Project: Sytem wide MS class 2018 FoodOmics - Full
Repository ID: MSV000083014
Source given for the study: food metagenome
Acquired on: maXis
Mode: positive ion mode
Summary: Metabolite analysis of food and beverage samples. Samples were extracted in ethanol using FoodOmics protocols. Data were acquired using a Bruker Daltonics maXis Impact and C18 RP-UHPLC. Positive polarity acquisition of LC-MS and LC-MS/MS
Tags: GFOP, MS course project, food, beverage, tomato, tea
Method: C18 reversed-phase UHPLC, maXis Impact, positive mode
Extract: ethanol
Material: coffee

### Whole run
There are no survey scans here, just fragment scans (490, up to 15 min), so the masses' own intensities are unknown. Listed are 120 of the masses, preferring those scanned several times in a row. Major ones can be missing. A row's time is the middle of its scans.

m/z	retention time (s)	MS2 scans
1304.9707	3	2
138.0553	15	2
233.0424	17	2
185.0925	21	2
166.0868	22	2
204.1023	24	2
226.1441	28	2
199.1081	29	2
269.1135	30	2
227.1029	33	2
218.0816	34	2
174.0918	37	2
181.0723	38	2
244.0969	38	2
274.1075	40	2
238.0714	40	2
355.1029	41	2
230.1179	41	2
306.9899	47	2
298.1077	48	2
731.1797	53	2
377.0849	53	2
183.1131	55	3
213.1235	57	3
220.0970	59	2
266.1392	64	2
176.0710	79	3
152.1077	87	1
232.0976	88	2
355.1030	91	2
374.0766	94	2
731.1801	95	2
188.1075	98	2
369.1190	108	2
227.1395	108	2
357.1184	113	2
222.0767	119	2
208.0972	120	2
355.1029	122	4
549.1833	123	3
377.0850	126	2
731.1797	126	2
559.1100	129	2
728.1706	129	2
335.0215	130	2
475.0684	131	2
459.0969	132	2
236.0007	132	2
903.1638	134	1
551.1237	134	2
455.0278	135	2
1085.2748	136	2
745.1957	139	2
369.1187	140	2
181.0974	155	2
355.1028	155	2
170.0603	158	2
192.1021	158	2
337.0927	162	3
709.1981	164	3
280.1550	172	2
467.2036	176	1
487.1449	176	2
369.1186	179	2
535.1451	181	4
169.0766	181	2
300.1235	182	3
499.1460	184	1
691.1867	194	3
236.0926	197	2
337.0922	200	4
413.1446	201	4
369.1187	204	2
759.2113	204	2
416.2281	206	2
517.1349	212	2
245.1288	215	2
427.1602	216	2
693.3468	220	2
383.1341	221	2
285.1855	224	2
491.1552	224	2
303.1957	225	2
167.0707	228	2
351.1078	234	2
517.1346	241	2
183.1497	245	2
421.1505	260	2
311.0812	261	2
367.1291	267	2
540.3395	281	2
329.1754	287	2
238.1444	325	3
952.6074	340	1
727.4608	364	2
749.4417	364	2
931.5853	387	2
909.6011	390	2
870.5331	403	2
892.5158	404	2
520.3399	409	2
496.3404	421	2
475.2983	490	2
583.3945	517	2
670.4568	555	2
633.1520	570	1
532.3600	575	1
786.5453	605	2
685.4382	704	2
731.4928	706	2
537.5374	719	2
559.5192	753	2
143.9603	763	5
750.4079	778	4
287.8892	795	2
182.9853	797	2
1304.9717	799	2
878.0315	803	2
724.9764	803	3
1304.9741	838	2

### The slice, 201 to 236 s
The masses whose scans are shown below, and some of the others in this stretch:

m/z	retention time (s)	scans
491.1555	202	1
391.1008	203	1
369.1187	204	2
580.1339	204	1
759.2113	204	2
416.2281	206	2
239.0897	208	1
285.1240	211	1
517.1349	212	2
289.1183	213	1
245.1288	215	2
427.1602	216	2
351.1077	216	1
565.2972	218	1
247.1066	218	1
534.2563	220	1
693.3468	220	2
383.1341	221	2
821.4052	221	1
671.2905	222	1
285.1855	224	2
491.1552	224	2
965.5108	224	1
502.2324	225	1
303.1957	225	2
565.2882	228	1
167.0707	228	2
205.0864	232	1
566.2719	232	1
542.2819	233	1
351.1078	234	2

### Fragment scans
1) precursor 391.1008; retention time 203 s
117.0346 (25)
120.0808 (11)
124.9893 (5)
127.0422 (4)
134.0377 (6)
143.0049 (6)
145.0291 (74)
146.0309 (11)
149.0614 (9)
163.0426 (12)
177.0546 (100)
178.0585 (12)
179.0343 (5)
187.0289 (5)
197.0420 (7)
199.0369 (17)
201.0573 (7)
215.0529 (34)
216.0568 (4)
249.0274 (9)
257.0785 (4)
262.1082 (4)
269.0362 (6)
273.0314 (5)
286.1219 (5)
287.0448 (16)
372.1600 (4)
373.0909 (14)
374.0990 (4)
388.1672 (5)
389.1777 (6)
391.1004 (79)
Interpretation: Losses from the precursor: H2O to 373.0909. Fragments with one fitting formula: 120.0808 C8H10N+. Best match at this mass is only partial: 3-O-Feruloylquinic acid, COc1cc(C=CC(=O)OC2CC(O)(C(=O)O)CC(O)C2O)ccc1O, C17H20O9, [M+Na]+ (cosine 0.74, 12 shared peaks).

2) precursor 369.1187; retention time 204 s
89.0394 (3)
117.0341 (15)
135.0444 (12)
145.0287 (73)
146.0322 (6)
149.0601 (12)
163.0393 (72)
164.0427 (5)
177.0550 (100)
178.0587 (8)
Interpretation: [M+H]+ of C17H20O9: 3-O-Feruloylquinic acid, COc1cc(C=CC(=O)OC2CC(O)(C(=O)O)CC(O)C2O)ccc1O, or an isomer much like it.
Chance of each structure for C17H20O9 [M+H]+: 0.35 3-O-Feruloylquinic acid, COc1cc(C=CC(=O)OC2CC(O)(C(=O)O)CC(O)C2O)ccc1O; 0.08 COc1ccc(C=CC(=O)OC2CC(O)(C(=O)O)CC(O)C2O)cc1O; 0.04 4-Feruloylquinic acid, COc1cc(C=CC(=O)OC2C(O)CC(O)(C(=O)O)CC2O)ccc1O; 0.53 not listed

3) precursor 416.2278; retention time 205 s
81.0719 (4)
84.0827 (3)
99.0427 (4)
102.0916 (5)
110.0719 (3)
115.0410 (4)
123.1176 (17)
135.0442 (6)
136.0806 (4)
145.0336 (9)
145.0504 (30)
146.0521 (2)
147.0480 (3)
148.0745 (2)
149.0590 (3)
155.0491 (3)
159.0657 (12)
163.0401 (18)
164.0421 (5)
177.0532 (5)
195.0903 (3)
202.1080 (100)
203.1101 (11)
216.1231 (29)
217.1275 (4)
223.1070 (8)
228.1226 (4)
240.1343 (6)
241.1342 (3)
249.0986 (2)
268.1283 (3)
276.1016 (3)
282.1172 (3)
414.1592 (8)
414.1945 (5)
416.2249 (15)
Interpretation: Ion C20H34NO8+, likely [M+H]+ of C20H33NO8; structure open. This scan alone may not settle the call.

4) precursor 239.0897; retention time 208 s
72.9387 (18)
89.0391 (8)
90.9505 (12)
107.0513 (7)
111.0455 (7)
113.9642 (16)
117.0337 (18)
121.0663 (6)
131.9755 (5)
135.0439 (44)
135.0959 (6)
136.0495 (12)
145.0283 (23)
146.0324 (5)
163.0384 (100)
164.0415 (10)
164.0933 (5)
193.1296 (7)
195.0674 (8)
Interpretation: Fragments with one fitting formula: 164.0933 C7H10N5+, 89.0391 C7H5+.

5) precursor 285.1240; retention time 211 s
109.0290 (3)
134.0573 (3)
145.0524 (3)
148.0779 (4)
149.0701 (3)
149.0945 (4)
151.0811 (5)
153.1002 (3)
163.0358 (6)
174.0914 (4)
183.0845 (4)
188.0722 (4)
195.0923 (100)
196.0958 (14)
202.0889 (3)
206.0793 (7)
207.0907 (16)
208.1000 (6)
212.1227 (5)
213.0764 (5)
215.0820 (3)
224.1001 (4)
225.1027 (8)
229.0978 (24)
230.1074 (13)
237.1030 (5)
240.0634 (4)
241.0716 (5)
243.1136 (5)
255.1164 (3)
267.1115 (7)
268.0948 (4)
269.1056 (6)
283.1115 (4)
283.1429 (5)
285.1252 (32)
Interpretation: Fragment formulas: 243.1136 C14H15N2O2+, 229.0978 C13H13N2O2+, 225.1027 C14H13N2O+, 195.0923 C13H11N2+. Ion C16H17N2O3+, likely [M+H]+ of C16H16N2O3; structure open.

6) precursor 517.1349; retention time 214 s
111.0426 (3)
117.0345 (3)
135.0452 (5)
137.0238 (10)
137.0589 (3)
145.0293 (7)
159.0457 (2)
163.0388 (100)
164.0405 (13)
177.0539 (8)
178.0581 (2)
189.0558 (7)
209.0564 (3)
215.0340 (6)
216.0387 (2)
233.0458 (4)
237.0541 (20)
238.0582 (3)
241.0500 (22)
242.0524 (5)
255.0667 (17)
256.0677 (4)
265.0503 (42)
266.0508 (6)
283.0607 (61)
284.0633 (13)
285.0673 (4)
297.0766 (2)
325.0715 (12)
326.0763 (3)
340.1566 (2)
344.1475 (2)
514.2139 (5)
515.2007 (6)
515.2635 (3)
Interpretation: Ion C25H25O12+, likely [M+H]+ of C25H24O12; structure open.
Chance of each structure for C25H24O12 [M+H]+: 0.08 O=C(C=Cc1ccc2c(c1)OC(=O)CC(c1ccc(O)c(O)c1)O2)OC1CC(O)(C(=O)O)CC(O)C1O (in silico); 0.07 Cynarin, O=C(C=Cc1ccc(O)c(O)c1)OC1CC(OC(=O)C=Cc2ccc(O)c(O)c2)(C(=O)O)CC(O)C1O; 0.06 3,4-di-O-caffeoylquinic acid, O=C(C=Cc1ccc(O)c(O)c1)OC1CC(O)(C(=O)O)CC(O)C1OC(=O)C=Cc1ccc(O)c(O)c1; 0.05 Isochlorogenic acid A, O=C(C=Cc1ccc(O)c(O)c1)OC1CC(O)(C(=O)O)CC(OC(=O)C=Cc2ccc(O)c(O)c2)C1O; 0.74 not listed

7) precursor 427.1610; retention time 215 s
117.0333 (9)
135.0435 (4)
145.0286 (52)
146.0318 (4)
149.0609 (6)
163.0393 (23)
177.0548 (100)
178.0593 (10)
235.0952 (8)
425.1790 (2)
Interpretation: Assigned ions: 177.0548 C10H9O3+, 145.0286 C9H5O2+, 117.0333 C8H5O+. Ion C20H27O10+, likely [M+H]+ of C20H26O10; structure open.
Chance of each structure for C20H26O10 [M+H]+: 0.16 COc1cc(C=CC(=O)OC2CC(O)(C(=O)OCCCO)CC(O)C2O)ccc1O (in silico); 0.03 COc1cc(C=CC(=O)OC2C(O)CC(O)(C(=O)OCCCO)CC2O)ccc1O (in silico); 0.81 not listed

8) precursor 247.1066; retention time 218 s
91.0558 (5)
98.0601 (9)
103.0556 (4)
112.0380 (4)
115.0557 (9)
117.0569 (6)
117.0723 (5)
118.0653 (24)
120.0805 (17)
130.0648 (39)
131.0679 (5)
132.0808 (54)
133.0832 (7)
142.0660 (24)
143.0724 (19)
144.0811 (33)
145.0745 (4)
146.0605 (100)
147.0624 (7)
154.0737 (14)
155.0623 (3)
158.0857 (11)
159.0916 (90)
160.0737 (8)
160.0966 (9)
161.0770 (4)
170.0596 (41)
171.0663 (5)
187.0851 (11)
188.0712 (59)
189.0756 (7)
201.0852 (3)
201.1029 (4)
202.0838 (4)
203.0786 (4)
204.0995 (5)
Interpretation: Losses from the precursor: C2H4O2 to 187.0851. Fragments with one fitting formula: 159.0916 C10H11N2+, 144.0811 C10H10N+, 132.0808 C9H10N+, 130.0648 C9H8N+, 118.0653 C8H8N+.

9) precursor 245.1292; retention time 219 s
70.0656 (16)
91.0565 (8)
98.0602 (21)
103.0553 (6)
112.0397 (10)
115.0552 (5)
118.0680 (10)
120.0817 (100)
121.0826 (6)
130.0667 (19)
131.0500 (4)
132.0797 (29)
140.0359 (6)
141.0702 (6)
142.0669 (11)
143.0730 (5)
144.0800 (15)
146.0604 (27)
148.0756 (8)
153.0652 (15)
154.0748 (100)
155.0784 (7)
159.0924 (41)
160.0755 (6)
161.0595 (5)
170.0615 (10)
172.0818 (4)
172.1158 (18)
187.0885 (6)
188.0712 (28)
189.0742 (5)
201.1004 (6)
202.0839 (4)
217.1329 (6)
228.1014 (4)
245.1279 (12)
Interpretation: Fragments: 159.0924 C10H11N2+, 120.0817 C8H10N+. [M+H]+ of C14H16N2O2; probably cyclo(L-Phe-D-Pro), O=C1NC(Cc2ccccc2)C(=O)N2CCCC12 or a near isomer.

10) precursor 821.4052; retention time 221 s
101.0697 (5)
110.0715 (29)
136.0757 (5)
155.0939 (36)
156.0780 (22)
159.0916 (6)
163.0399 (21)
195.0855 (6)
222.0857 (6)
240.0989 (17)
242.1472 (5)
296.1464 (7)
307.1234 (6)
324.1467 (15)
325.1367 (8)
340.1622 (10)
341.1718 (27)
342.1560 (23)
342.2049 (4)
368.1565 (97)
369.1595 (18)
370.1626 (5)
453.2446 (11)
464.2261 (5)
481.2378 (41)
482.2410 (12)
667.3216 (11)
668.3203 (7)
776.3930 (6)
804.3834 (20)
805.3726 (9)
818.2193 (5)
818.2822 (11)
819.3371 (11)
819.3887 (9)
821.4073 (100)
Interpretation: Tentative composition C38H53N12O9+.

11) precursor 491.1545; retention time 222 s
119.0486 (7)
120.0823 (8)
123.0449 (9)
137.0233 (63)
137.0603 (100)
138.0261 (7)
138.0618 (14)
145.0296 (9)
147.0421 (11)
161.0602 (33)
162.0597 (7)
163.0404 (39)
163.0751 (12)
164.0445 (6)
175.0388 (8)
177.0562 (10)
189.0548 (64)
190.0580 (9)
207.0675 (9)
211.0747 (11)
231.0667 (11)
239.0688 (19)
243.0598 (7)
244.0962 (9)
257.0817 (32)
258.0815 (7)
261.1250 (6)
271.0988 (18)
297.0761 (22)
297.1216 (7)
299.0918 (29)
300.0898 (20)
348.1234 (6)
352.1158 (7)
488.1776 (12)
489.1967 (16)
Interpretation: Tentative composition C24H27O11+. This scan alone may not settle the call.

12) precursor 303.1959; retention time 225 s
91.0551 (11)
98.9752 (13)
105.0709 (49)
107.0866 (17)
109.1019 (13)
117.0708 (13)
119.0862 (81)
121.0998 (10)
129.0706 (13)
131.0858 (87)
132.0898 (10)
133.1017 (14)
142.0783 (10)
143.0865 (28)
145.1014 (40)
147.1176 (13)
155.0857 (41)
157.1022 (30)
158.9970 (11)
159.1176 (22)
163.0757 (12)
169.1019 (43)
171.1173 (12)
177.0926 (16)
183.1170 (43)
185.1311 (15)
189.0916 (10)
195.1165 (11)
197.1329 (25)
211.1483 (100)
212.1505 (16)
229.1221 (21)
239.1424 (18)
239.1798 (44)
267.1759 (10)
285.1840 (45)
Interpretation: Fragment formulas: 239.1798 C18H23+, 211.1483 C16H19+, 183.1170 C14H15+, 131.0858 C10H11+, 119.0862 C9H11+, 105.0709 C8H9+. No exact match. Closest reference: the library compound, CC1C(=O)CC2C3CCC(C(=O)O)C12CC3(C)CO ([M+H-H2O]+ 249.1485), shifted by +54.0470 (+C4H6). 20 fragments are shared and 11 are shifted. That gives C19H27O3+. Treat the relationship as a lead only.

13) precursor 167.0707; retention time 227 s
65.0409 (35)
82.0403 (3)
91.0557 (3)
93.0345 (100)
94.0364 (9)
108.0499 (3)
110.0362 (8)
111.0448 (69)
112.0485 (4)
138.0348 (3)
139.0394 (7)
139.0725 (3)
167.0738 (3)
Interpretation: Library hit: 3-Ethoxy-4-hydroxybenzaldehyde; C9H10O3; [M+H]+; CCOc1cc(C=O)ccc1O.

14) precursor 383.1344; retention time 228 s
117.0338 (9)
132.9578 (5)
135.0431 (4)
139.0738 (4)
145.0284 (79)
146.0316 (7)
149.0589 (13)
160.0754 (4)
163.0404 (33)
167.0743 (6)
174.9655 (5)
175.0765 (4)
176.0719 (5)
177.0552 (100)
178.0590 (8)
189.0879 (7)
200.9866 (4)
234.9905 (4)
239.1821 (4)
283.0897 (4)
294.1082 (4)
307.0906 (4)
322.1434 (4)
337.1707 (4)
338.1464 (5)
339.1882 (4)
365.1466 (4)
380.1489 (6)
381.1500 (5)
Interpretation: Ion C18H23O9+, likely [M+H]+ of C18H22O9; structure open. This scan alone may not settle the call.
Chance of each structure for C18H22O9 [M+H]+: 0.36 Ethyl chlorogenate, CCOC(=O)C1(O)CC(O)C(O)C(OC(=O)C=Cc2ccc(O)c(O)c2)C1; 0.05 Ethyl 4-O-caffeoylquinate, CCOC(=O)C1(O)CC(O)C(OC(=O)C=Cc2ccc(O)c(O)c2)C(O)C1; 0.03 COC(=O)C1(O)CC(O)C(OC(=O)C=Cc2ccc(O)c(OC)c2)C(O)C1; 0.56 not listed

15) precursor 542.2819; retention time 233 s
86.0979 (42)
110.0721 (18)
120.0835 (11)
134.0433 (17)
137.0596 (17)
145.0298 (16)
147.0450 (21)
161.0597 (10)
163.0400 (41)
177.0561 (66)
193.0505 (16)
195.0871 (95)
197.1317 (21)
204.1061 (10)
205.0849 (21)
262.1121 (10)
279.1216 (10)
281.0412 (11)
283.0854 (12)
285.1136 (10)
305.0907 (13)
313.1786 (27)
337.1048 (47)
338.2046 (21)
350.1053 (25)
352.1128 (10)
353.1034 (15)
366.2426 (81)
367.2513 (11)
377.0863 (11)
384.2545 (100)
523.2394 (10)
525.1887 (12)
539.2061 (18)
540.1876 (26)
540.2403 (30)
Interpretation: Ion C24H40N5O9+, likely [M+H]+ of C24H39N5O9; structure open. This scan alone may not settle the call.

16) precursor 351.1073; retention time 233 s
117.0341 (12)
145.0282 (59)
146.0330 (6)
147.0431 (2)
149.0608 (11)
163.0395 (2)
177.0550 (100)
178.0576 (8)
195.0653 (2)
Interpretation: Fragments: 177.0550 C10H9O3+, 149.0608 C9H9O2+, 145.0282 C9H5O2+, 117.0341 C8H5O+. Ion formula C17H19O8+; adduct and structure open.

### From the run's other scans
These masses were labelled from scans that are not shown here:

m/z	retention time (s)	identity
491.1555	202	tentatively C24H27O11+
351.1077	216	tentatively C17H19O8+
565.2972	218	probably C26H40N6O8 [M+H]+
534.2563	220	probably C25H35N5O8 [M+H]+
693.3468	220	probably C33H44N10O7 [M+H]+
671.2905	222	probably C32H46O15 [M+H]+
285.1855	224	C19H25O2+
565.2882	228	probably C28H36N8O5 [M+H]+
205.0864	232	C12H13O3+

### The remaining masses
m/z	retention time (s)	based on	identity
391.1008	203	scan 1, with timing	probably [M+Na]+ of the molecule that gives 369.1187 (3-O-Feruloylquinic acid or an isomer)
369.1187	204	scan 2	3-O-Feruloylquinic acid or an isomer, C17H20O9 [M+H]+
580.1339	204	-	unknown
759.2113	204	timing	probably [2M+Na]+ of the molecule that gives 369.1187 (3-O-Feruloylquinic acid or an isomer)
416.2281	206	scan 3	probably C20H33NO8 [M+H]+
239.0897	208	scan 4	unknown
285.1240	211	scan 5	probably C16H16N2O3 [M+H]+
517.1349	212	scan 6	probably C25H24O12 [M+H]+
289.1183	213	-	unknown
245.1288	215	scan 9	likely cyclo(L-Phe-D-Pro) or an isomer, C14H16N2O2 [M+H]+
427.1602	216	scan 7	probably C20H26O10 [M+H]+
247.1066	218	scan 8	unknown
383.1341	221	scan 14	probably C18H22O9 [M+H]+
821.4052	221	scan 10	tentatively C38H53N12O9+
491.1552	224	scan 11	tentatively C24H27O11+
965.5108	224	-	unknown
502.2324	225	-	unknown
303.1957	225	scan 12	C19H27O3+
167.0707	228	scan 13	putatively 3-Ethoxy-4-hydroxybenzaldehyde, C9H10O3 [M+H]+
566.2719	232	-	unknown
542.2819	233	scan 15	probably C24H39N5O9 [M+H]+
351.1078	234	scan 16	C17H19O8+

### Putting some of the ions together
- At 204 s, 3 masses probably come from one molecule, 3-O-Feruloylquinic acid or an isomer (C17H20O9): 369.1187 [M+H]+, 391.1008 [M+Na]+ and 759.2113 [2M+Na]+.